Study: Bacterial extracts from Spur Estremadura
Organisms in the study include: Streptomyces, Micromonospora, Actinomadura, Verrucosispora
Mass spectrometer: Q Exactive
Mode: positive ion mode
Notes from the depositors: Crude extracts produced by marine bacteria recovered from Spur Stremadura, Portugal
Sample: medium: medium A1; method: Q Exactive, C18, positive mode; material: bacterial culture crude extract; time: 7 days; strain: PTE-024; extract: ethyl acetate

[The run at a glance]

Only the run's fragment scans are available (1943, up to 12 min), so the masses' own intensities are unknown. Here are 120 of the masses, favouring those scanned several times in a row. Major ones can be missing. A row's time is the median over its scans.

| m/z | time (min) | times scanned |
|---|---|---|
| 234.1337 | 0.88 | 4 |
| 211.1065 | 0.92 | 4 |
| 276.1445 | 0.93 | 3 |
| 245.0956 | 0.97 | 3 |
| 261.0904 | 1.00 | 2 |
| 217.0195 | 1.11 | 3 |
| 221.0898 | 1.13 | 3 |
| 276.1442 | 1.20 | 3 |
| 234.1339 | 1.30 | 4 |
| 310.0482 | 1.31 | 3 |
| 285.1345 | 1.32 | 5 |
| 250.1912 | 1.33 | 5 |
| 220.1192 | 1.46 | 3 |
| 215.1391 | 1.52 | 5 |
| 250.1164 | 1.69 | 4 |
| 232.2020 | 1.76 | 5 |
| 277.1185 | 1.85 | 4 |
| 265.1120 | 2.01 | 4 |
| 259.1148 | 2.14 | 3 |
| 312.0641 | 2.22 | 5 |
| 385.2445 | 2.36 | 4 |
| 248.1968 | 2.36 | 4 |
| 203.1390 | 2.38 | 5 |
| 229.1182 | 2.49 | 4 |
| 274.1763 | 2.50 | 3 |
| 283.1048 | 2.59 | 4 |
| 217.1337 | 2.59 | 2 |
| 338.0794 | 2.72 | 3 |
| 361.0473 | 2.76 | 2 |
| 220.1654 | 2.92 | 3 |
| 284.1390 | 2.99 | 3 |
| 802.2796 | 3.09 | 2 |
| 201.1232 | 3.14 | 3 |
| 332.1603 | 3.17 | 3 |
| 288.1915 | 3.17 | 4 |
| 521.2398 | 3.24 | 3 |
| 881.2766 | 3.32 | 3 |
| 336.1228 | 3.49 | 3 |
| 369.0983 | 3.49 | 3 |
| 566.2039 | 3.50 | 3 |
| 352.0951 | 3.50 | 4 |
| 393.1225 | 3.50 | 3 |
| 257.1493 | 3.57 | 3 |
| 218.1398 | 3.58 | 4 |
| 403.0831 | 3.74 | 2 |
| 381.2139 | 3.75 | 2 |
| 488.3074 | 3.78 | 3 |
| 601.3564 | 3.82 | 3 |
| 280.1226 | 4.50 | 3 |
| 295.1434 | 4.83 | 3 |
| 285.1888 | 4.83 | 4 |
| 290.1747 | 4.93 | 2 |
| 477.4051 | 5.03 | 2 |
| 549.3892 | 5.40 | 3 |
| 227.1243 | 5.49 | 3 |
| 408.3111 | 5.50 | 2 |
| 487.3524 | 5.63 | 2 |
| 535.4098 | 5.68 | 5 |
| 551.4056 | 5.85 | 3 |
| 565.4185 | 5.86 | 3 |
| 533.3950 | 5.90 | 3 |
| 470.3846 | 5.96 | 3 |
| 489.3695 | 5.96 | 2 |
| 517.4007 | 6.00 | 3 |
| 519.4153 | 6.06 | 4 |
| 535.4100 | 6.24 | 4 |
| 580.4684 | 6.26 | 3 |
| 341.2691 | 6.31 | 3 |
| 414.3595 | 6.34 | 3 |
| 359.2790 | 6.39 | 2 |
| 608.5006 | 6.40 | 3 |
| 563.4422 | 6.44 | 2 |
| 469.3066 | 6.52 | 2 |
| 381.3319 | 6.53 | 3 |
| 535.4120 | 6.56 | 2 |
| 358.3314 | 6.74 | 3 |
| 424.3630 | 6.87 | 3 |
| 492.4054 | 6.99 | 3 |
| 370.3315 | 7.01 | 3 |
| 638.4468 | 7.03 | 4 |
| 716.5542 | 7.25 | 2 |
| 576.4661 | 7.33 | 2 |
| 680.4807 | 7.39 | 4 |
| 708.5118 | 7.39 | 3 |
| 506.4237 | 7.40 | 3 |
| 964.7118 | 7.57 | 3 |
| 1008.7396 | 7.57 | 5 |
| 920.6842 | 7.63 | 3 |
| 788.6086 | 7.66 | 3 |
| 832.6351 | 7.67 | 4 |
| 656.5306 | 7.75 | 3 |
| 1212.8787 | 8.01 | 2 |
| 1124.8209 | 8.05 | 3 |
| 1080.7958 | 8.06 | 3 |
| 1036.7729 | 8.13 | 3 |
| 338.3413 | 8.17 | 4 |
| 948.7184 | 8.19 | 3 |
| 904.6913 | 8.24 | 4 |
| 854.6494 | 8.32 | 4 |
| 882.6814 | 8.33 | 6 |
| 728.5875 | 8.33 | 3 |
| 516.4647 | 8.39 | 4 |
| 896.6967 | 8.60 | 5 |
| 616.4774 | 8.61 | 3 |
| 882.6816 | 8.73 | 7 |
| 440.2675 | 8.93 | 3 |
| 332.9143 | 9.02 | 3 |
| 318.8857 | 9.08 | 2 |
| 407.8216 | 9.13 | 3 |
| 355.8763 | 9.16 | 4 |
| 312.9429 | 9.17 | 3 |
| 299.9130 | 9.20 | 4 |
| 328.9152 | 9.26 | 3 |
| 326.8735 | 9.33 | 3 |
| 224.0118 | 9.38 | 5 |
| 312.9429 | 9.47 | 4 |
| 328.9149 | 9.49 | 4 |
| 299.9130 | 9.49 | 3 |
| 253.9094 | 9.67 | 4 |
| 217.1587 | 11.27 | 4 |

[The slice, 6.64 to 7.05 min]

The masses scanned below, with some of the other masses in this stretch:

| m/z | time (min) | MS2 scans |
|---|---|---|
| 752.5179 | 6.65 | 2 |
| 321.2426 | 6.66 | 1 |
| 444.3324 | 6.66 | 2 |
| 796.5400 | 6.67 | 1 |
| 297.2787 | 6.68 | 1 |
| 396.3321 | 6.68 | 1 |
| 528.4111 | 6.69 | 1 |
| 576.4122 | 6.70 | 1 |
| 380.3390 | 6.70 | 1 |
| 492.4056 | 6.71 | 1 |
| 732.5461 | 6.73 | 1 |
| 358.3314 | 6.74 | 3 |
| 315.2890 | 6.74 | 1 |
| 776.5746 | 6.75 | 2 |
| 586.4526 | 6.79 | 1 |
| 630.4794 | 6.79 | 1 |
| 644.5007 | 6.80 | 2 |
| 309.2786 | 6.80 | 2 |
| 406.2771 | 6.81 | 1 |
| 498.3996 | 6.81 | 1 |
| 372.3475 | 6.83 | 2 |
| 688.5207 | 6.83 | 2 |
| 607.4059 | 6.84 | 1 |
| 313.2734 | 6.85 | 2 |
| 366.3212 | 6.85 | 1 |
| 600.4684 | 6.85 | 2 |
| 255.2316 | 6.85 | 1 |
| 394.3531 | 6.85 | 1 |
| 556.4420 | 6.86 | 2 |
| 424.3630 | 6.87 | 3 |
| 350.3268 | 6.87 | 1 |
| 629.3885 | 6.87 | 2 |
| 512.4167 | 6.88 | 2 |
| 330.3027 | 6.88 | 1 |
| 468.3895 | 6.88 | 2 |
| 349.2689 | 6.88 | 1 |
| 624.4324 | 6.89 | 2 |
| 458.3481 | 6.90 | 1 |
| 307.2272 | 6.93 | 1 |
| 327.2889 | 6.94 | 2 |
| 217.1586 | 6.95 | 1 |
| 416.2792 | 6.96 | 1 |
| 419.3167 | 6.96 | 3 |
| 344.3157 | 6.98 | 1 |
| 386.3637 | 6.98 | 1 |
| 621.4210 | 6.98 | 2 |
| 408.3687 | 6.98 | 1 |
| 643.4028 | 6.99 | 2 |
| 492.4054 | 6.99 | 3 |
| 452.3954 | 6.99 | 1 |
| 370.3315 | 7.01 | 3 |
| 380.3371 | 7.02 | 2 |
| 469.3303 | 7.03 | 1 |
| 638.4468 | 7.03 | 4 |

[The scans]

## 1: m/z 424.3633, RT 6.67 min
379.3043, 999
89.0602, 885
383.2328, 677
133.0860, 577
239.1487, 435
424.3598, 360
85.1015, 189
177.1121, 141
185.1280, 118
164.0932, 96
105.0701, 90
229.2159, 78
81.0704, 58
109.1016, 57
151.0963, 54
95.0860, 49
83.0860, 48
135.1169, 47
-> Tentatively Laureth-5, CCCCCCCCCCCCOCCOCCOCCOCCOCCO or a related isomer (C22H46O6, [M+NH4]+). Estimated probability 0.67.
Peak formulas, by exact mass:
81.0704 C6H9+
83.0860 C6H11+
85.1015 C6H13+
95.0860 C7H11+
105.0701 C8H9+
109.1016 C8H13+
135.1169 C10H15+
151.0963 C6H15O4+
229.2159 C14H29O2+
239.1487 C10H23O6+
379.3043 C20H43O6+ (loss of C2H7N)
424.3598 precursor

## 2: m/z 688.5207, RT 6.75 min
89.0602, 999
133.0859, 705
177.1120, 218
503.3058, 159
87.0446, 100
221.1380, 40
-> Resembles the [M+NH4]+ spectrum of Polidocanol (CCCCCCCCCCCCOCCOCCOCCOCCOCCOCCOCCOCCOCCO, m/z 600.4681); the precursor differs by +C4H8O2. 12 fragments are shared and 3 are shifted. Formula C34H70O12, [M+NH4]+. Treat the relationship as a lead only.
Peak formulas, by exact mass:
87.0446 C4H7O2+
89.0602 C4H9O2+
133.0859 C6H13O3+
177.1120 C8H17O4+
221.1380 C10H21O5+
503.3058 C22H47O12+

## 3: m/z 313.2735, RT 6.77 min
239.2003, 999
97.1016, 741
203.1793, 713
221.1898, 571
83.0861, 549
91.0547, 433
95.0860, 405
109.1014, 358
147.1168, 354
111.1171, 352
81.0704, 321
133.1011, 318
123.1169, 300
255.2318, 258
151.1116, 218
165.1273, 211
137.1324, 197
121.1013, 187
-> Composition C19H37O3+; not identified further. This scan alone may not settle the call. Estimated probability 0.94.
Peak formulas, by exact mass:
81.0704 C6H9+
83.0861 C6H11+
91.0547 C7H7+
95.0860 C7H11+
97.1016 C7H13+
109.1014 C8H13+
111.1171 C8H15+
121.1013 C9H13+
123.1169 C9H15+
133.1011 C10H13+
137.1324 C10H17+
147.1168 C11H15+
151.1116 C10H15O+
165.1273 C11H17O+
239.2003 C15H27O2+ (loss of C4H10O)
255.2318 C16H31O2+ (loss of C3H6O)

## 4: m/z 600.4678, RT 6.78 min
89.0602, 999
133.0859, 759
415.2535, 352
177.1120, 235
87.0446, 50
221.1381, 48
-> [M+NH4]+ of C30H62O10; probably Polidocanol, CCCCCCCCCCCCOCCOCCOCCOCCOCCOCCOCCOCCOCCO or a near isomer. Estimated probability 0.86.
Peak formulas, by exact mass:
87.0446 C4H7O2+
89.0602 C4H9O2+
133.0859 C6H13O3+
177.1120 C8H17O4+
221.1381 C10H21O5+
415.2535 C18H39O10+

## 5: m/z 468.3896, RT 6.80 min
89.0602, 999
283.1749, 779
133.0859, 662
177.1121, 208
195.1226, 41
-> C24H54NO7+; most likely C24H50O7 as [M+NH4]+. No structure assigned. Estimated probability 0.84.
Chance of each structure for C24H50O7 [M+NH4]+:
Hexaethylene glycol monododecyl ether, CCCCCCCCCCCCOCCOCCOCCOCCOCCOCCO: 38%
CCCCCCCCCCC(C)OCCOCCOCCOCCOCCOCCO (in silico): 5%
other: 57%
Peak formulas, by exact mass:
195.1226 C8H19O5+
283.1749 C12H27O7+

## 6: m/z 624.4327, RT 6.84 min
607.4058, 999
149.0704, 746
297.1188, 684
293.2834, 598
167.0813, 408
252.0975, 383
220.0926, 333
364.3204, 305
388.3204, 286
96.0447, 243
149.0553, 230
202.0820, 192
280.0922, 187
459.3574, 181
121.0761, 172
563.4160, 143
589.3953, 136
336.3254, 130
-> Tentatively Rakicidin A, C=C1C=CC(=O)N(C)CC(=O)NC(C(O)C(N)=O)C(=O)OC(C(C)CCCCCCCCCCCC(C)C)C(C)C(=O)N1 or a related isomer (C32H54N4O7, [M+NH4]+). Estimated probability 0.52.
Chance of each structure for C32H54N4O7 [M+NH4]+:
Rakicidin A, C=C1C=CC(=O)N(C)CC(=O)NC(C(O)C(N)=O)C(=O)OC(C(C)CCCCCCCCCCCC(C)C)C(C)C(=O)N1: 29%
Rakicidin H, C=C1C=CC(=O)N(C)CC(=O)NC(C(O)C(N)=O)C(=O)OC(C(C)CCCCCCCCCCCCCC)C(C)C(=O)N1: 13%
C=C1C=CC(=O)N(C)CC(=O)NC(C(O)C(N)=O)C(=O)OC(C(C)CCCCCCCCCCCCC(C)C)CC(=O)N1: 6%
other: 52%
Peak formulas, by exact mass:
96.0447 C5H6NO+
121.0761 C7H9N2+
149.0553 C4H9N2O4+
149.0704 C8H9N2O+
167.0813 C8H11N2O2+
202.0820 C7H12N3O4+
220.0926 C7H14N3O5+
252.0975 C11H14N3O4+
280.0922 C12H14N3O5+
293.2834 C20H37O+
297.1188 C12H17N4O5+
336.3254 C22H42NO+
364.3204 C23H42NO2+
388.3204 C25H42NO2+
459.3574 C28H47N2O3+
563.4160 C31H55N4O5+ (loss of CH3NO2)
589.3953 C32H53N4O6+ (loss of H2O + NH3)
607.4058 C32H55N4O7+ (loss of NH3)

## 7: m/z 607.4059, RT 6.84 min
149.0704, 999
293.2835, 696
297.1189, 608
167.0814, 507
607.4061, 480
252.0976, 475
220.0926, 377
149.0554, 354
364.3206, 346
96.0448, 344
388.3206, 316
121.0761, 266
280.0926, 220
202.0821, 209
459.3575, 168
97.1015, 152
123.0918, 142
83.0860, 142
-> Comes out with scan 6, and together they fit one molecule, C32H54N4O7, as [M+NH4]+ there and [M+H]+ here. That would make the ion C32H55N4O7+.
Peak formulas, by exact mass:
83.0860 C6H11+
96.0448 C5H6NO+
97.1015 C7H13+
121.0761 C7H9N2+
123.0918 C7H11N2+
149.0554 C4H9N2O4+
149.0704 C8H9N2O+
167.0814 C8H11N2O2+
202.0821 C7H12N3O4+
220.0926 C7H14N3O5+
252.0976 C11H14N3O4+
280.0926 C12H14N3O5+
293.2835 C20H37O+
297.1189 C12H17N4O5+
364.3206 C23H42NO2+
388.3206 C25H42NO2+
459.3575 C28H47N2O3+
607.4061 precursor

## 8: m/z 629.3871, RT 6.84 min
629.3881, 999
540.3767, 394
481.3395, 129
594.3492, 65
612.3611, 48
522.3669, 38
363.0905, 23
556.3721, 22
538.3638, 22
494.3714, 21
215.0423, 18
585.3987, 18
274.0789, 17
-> Elutes with scan 6, and together they fit one molecule, C32H54N4O7, as [M+NH4]+ there and [M+Na]+ here. That would make the ion C32H54N4NaO7+.
Peak formulas, by exact mass:
274.0789 C11H13N3NaO4+
363.0905 C13H16N4NaO7+
494.3714 C29H49N3NaO2+
522.3669 C30H49N3NaO3+
585.3987 C31H54N4NaO5+ (loss of CO2)
612.3611 C32H51N3NaO7+ (loss of NH3)
629.3881 precursor

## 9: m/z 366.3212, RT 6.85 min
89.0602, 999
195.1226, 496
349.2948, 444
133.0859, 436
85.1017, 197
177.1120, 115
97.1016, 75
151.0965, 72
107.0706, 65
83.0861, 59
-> C19H44NO5+; most likely C19H40O5 as [M+NH4]+. No structure assigned. Estimated probability 0.97.
Chance of each structure for C19H40O5 [M+NH4]+:
2-[2-[2-(2-undecoxyethoxy)ethoxy]ethoxy]ethanol, CCCCCCCCCCCOCCOCCOCCOCCO: 50%
2-[2-[2-[2-(9-methyldecoxy)ethoxy]ethoxy]ethoxy]ethanol, CC(C)CCCCCCCCOCCOCCOCCOCCO: 4%
other: 46%
Peak formulas, by exact mass:
83.0861 C6H11+
85.1017 C6H13+
97.1016 C7H13+
107.0706 C4H11O3+
151.0965 C6H15O4+
195.1226 C8H19O5+
349.2948 C19H41O5+ (loss of NH3)

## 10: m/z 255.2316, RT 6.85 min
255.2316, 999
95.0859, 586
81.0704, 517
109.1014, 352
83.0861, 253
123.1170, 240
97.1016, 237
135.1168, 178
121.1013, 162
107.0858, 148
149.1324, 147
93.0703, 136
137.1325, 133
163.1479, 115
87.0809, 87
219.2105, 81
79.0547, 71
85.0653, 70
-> Composition C16H31O2+; not identified further. Estimated probability 1.00.
Peak formulas, by exact mass:
79.0547 C6H7+
81.0704 C6H9+
83.0861 C6H11+
85.0653 C5H9O+
87.0809 C5H11O+
93.0703 C7H9+
95.0859 C7H11+
97.1016 C7H13+
107.0858 C8H11+
109.1014 C8H13+
121.1013 C9H13+
123.1170 C9H15+
135.1168 C10H15+
137.1325 C10H17+
219.2105 C16H27+ (loss of 2 H2O)
255.2316 precursor

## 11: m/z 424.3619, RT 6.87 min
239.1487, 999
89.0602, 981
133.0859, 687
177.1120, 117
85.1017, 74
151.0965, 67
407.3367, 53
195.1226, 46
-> Tentatively Laureth-5, CCCCCCCCCCCCOCCOCCOCCOCCOCCO or a related isomer (C22H46O6, [M+NH4]+). Estimated probability 0.67. Likely class: Organooxygen compounds.
Peak formulas, by exact mass:
85.1017 C6H13+
151.0965 C6H15O4+
195.1226 C8H19O5+
239.1487 C10H23O6+
407.3367 C22H47O6+ (loss of NH3)

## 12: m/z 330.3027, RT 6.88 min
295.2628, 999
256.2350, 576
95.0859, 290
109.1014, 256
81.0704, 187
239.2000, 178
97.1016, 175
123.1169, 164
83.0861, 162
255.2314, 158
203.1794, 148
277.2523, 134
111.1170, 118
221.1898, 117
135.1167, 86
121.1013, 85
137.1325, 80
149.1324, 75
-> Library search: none. No formula scored well. Low-mass fragments fit 123.1169 C9H15+, 121.1013 C9H13+, 111.1170 C8H15+, 109.1014 C8H13+, 97.1016 C7H13+, 95.0859 C7H11+, 83.0861 C6H11+, 81.0704 C6H9+.

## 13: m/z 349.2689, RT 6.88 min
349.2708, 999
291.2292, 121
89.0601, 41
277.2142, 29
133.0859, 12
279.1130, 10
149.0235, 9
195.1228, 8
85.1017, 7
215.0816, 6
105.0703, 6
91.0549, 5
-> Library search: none. Formula candidates: C17H37N2O5+, score 0.16. Low-mass fragments fit 89.0601 C4H9O2+, 85.1017 C6H13+. Commonly read as 89.0601 (polyethylene glycol unit), though other structures fit.

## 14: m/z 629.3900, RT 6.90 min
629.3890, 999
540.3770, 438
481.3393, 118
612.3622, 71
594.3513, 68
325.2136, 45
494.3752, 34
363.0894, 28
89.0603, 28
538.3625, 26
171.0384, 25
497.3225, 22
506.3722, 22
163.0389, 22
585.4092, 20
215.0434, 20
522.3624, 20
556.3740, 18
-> Comes out with scan 6, and the two masses fit one molecule, C32H54N4O7, as [M+NH4]+ there and [M+Na]+ here. The ion is then C32H54N4NaO7+.
Peak formulas, by exact mass:
163.0389 C9H7O3+
171.0384 C4H8N2NaO4+
215.0434 C9H8N2NaO3+
363.0894 C13H16N4NaO7+
494.3752 C31H48N3O2+
506.3722 C30H49N3NaO2+
612.3622 C32H51N3NaO7+ (loss of NH3)
629.3890 precursor

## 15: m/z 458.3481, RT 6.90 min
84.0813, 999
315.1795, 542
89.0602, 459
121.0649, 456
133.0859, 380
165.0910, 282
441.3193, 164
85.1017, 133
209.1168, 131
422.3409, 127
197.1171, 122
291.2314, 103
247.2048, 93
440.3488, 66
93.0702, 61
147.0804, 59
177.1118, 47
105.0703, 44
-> Composition C25H48NO6+; not identified further. Estimated probability 1.00. Likely class: Benzene and substituted derivatives.
Peak formulas, by exact mass:
85.1017 C6H13+
93.0702 C7H9+
105.0703 C8H9+
121.0649 C8H9O+
147.0804 C10H11O+
165.0910 C10H13O2+
197.1171 C11H17O3+
209.1168 C12H17O3+
247.2048 C17H27O+
315.1795 C16H27O6+
441.3193 C25H45O6+ (loss of NH3)

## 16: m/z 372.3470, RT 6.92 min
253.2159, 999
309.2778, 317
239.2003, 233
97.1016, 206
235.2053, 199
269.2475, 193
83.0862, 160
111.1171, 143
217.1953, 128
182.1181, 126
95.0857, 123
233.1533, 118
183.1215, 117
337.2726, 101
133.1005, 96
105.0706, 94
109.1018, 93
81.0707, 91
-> Tentative composition C22H46NO3+. Much of the strong signal is not assigned to this ion.

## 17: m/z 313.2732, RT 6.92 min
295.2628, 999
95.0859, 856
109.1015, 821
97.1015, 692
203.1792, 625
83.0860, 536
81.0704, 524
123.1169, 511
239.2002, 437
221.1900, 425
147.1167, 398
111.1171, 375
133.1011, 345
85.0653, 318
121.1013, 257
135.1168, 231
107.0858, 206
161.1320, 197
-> Composition C19H37O3+; not identified further. Estimated probability 1.00.
Peak formulas, by exact mass:
81.0704 C6H9+
83.0860 C6H11+
85.0653 C5H9O+
95.0859 C7H11+
97.1015 C7H13+
107.0858 C8H11+
109.1015 C8H13+
111.1171 C8H15+
121.1013 C9H13+
123.1169 C9H15+
133.1011 C10H13+
135.1168 C10H15+
147.1167 C11H15+
161.1320 C12H17+
239.2002 C15H27O2+ (loss of C4H10O)
295.2628 C19H35O2+ (loss of H2O)

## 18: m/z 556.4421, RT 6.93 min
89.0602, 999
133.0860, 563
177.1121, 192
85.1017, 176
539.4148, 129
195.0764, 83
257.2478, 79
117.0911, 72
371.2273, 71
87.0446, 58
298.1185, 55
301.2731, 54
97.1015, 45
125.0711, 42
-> Tentatively Octaethylene glycol monododecyl ether, CCCCCCCCCCCCOCCOCCOCCOCCOCCOCCOCCOCCO or a related isomer (C28H58O9, [M+NH4]+). Estimated probability 0.58. Likely class: Organooxygen compounds.
Peak formulas, by exact mass:
85.1017 C6H13+
87.0446 C4H7O2+
89.0602 C4H9O2+
97.1015 C7H13+
117.0911 C6H13O2+
133.0860 C6H13O3+
177.1121 C8H17O4+
257.2478 C16H33O2+
301.2731 C18H37O3+
371.2273 C16H35O9+
539.4148 C28H59O9+ (loss of NH3)

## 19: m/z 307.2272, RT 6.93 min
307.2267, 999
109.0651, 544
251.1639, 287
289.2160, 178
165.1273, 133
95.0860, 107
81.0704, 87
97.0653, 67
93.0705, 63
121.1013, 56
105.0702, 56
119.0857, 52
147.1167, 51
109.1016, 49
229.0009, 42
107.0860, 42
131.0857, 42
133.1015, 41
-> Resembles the [M+H]+ spectrum of FA 18:3 (m/z 279.2319); the precursor differs by +CO. 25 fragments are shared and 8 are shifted. That gives C19H30O3 ([M+H]+). Treat the relationship as a lead only.
Peak formulas, by exact mass:
81.0704 C6H9+
93.0705 C7H9+
95.0860 C7H11+
97.0653 C6H9O+
105.0702 C8H9+
107.0860 C8H11+
109.0651 C7H9O+
109.1016 C8H13+
119.0857 C9H11+
121.1013 C9H13+
131.0857 C10H11+
133.1015 C10H13+
147.1167 C11H15+
165.1273 C11H17O+
251.1639 C15H23O3+ (loss of C4H8)
289.2160 C19H29O2+ (loss of H2O)
307.2267 precursor

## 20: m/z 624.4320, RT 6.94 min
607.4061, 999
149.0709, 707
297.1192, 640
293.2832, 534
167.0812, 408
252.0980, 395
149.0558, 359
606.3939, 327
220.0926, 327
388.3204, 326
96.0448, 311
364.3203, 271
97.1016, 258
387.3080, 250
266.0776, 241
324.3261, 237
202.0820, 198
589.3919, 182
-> Tentatively Rakicidin A, C=C1C=CC(=O)N(C)CC(=O)NC(C(O)C(N)=O)C(=O)OC(C(C)CCCCCCCCCCCC(C)C)C(C)C(=O)N1 or a related isomer (C32H54N4O7, [M+NH4]+). Estimated probability 0.52. Likely class: Peptidomimetics.
Chance of each structure for C32H54N4O7 [M+NH4]+:
Rakicidin A, C=C1C=CC(=O)N(C)CC(=O)NC(C(O)C(N)=O)C(=O)OC(C(C)CCCCCCCCCCCC(C)C)C(C)C(=O)N1: 29%
Rakicidin H, C=C1C=CC(=O)N(C)CC(=O)NC(C(O)C(N)=O)C(=O)OC(C(C)CCCCCCCCCCCCCC)C(C)C(=O)N1: 13%
C=C1C=CC(=O)N(C)CC(=O)NC(C(O)C(N)=O)C(=O)OC(C(C)CCCCCCCCCCCCC(C)C)CC(=O)N1: 6%
other: 52%
Peak formulas, by exact mass:
96.0448 C5H6NO+
97.1016 C7H13+
149.0558 C4H9N2O4+
149.0709 C8H9N2O+
167.0812 C8H11N2O2+
202.0820 C7H12N3O4+
220.0926 C7H14N3O5+
252.0980 C11H14N3O4+
266.0776 C11H12N3O5+
293.2832 C20H37O+
297.1192 C12H17N4O5+
324.3261 C21H42NO+
364.3203 C23H42NO2+
388.3204 C25H42NO2+
607.4061 C32H55N4O7+ (loss of NH3)

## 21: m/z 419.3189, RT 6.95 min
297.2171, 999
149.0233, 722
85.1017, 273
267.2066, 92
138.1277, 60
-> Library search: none. No formula scored well. Low-mass fragments fit 138.1277 C9H16N+, 85.1017 C6H13+.

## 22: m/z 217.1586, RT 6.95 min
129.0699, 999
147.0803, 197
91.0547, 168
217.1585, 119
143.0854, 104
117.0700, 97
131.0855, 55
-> Composition C15H21O+; not identified further. Estimated probability 1.00.
Peak formulas, by exact mass:
91.0547 C7H7+
117.0700 C9H9+
129.0699 C10H9+ (loss of C5H12O)
131.0855 C10H11+ (loss of C5H10O)
143.0854 C11H11+ (loss of C4H10O)
147.0803 C10H11O+ (loss of C5H10)
217.1585 precursor

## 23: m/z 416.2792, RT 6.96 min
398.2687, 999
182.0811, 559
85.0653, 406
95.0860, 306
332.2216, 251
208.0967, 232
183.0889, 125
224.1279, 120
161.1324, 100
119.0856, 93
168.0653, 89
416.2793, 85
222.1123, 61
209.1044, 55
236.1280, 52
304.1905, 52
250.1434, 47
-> Formula C25H37NO4, ion [M+H]+. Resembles Piericidin-A1-CD (C(C)=C(C)C(O)C(C)C=C(C)C=CCC(C)=CCc1[nH]c(OC)c(OC)c(=O)c1C) but not peak for peak; possibly an isomer.
Peak formulas, by exact mass:
119.0856 C9H11+
161.1324 C12H17+
168.0653 C8H10NO3+
182.0811 C9H12NO3+
208.0967 C11H14NO3+
222.1123 C12H16NO3+
224.1279 C12H18NO3+
236.1280 C13H18NO3+
250.1434 C14H20NO3+
304.1905 C18H26NO3+
332.2216 C20H30NO3+ (loss of C5H8O)
398.2687 C25H36NO3+ (loss of H2O)
416.2793 precursor

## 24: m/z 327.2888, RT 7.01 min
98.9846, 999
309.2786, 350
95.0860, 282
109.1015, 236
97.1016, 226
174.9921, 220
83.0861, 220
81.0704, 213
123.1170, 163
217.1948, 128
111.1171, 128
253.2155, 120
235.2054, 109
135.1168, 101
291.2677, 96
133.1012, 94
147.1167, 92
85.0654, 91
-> C20H39O3+; most likely C20H38O3 as [M+H]+. No structure assigned. Estimated probability 0.83.
Peak formulas, by exact mass:
81.0704 C6H9+
83.0861 C6H11+
85.0654 C5H9O+
95.0860 C7H11+
97.1016 C7H13+
109.1015 C8H13+
111.1171 C8H15+
123.1170 C9H15+
133.1012 C10H13+
135.1168 C10H15+
147.1167 C11H15+
253.2155 C16H29O2+ (loss of C4H10O)
291.2677 C20H35O+ (loss of 2 H2O)
309.2786 C20H37O2+ (loss of H2O)

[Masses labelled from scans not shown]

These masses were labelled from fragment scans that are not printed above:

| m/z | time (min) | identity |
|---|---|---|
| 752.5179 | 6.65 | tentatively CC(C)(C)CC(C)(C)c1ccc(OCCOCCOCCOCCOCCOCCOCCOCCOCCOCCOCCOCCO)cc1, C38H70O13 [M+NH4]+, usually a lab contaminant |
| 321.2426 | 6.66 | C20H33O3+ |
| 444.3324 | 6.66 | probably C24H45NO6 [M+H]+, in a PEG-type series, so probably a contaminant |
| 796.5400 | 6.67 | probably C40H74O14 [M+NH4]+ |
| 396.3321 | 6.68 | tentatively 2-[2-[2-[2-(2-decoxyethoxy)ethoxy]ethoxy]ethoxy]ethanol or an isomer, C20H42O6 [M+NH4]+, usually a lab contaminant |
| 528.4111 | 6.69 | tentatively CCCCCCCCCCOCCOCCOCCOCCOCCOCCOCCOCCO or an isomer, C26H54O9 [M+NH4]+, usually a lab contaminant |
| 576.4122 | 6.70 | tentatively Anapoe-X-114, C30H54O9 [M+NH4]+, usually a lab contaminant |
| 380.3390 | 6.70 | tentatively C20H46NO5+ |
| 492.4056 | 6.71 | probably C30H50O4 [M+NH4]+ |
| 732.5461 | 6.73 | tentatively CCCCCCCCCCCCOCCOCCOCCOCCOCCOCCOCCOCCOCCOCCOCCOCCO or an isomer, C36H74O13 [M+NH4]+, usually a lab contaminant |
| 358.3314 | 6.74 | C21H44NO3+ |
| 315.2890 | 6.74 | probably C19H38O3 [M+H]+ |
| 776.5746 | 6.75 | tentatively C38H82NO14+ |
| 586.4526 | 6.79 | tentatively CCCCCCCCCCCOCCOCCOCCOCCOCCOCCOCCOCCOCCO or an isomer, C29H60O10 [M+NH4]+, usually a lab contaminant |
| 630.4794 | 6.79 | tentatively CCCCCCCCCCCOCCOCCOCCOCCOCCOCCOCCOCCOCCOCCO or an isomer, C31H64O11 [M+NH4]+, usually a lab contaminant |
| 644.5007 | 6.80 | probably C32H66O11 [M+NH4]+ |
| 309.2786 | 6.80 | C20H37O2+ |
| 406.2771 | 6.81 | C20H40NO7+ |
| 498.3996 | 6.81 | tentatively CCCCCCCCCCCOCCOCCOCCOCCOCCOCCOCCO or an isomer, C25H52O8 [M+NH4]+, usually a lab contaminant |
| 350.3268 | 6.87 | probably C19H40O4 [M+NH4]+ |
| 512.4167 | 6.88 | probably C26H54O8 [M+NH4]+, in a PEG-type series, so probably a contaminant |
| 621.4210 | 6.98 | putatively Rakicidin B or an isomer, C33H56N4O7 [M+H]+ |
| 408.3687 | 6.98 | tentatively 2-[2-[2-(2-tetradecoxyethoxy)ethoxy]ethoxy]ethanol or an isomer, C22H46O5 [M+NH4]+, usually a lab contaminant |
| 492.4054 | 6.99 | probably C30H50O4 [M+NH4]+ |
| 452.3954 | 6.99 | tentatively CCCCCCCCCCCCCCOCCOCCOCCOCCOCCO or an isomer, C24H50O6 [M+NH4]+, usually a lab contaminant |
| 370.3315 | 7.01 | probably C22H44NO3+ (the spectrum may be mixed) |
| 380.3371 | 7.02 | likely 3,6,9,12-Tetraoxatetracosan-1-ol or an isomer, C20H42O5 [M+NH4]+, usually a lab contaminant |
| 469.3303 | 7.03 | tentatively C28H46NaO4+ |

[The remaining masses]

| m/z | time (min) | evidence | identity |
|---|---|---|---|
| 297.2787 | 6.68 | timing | probably [M+H-H2O]+ of the molecule that gives 315.2890 (C19H38O3) |
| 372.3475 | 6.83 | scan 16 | tentatively C22H46NO3+ (the spectrum may be mixed) |
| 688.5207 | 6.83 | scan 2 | probably C34H70O12 [M+NH4]+ |
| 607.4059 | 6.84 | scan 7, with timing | probably [M+H]+ of the molecule that gives 624.4324 (tentatively Rakicidin A or an isomer) |
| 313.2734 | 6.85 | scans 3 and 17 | probably C19H37O3+ |
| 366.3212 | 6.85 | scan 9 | probably C19H40O5 [M+NH4]+, in a PEG-type series, so probably a contaminant |
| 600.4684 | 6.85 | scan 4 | likely Polidocanol or an isomer, C30H62O10 [M+NH4]+, usually a lab contaminant |
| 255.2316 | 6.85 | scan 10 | C16H31O2+ |
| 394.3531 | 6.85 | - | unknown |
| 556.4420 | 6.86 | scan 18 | tentatively Octaethylene glycol monododecyl ether or an isomer, C28H58O9 [M+NH4]+, usually a lab contaminant |
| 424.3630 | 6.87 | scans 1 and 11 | tentatively Laureth-5 or an isomer, C22H46O6 [M+NH4]+, usually a lab contaminant |
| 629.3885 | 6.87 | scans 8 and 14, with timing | probably [M+Na]+ of the molecule that gives 624.4324 (tentatively Rakicidin A or an isomer) |
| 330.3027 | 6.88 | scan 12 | unknown |
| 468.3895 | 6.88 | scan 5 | probably C24H50O7 [M+NH4]+, in a PEG-type series, so probably a contaminant |
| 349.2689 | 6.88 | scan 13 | unknown |
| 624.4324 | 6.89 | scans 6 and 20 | tentatively Rakicidin A or an isomer, C32H54N4O7 [M+NH4]+ |
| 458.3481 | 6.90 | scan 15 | C25H48NO6+ |
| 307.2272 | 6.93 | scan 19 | probably C19H30O3 [M+H]+ |
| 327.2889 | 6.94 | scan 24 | probably C20H38O3 [M+H]+ |
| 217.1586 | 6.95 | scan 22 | C15H21O+ |
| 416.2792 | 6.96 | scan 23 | tentatively Piericidin-A1-CD or an isomer, C25H37NO4 [M+H]+ |
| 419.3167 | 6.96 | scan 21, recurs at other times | unknown (perhaps background, or a peak's tail) |
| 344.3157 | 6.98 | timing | probably [M+NH4]+ of the molecule that gives 327.2889 (C20H38O3) |
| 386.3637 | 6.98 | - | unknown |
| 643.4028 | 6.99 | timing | probably [M+Na]+ of the molecule that gives 621.4210 (putatively Rakicidin B or an isomer) |
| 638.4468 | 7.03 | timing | probably [M+NH4]+ of the molecule that gives 621.4210 (putatively Rakicidin B or an isomer) |

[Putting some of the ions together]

- At 6.74 min, 2 masses probably come from one molecule, C19H38O3: 315.2890 [M+H]+ and 297.2787 [M+H-H2O]+.
- At 6.89 min, 3 masses probably come from one molecule, tentatively Rakicidin A or an isomer (C32H54N4O7): 624.4324 [M+NH4]+, 607.4059 [M+H]+ and 629.3885 [M+Na]+.
- At 6.94 min, 2 masses probably come from one molecule, C20H38O3: 327.2889 [M+H]+ and 344.3157 [M+NH4]+.
- At 6.98 min, 3 masses probably come from one molecule, putatively Rakicidin B or an isomer (C33H56N4O7): 621.4210 [M+H]+, 643.4028 [M+Na]+ and 638.4468 [M+NH4]+.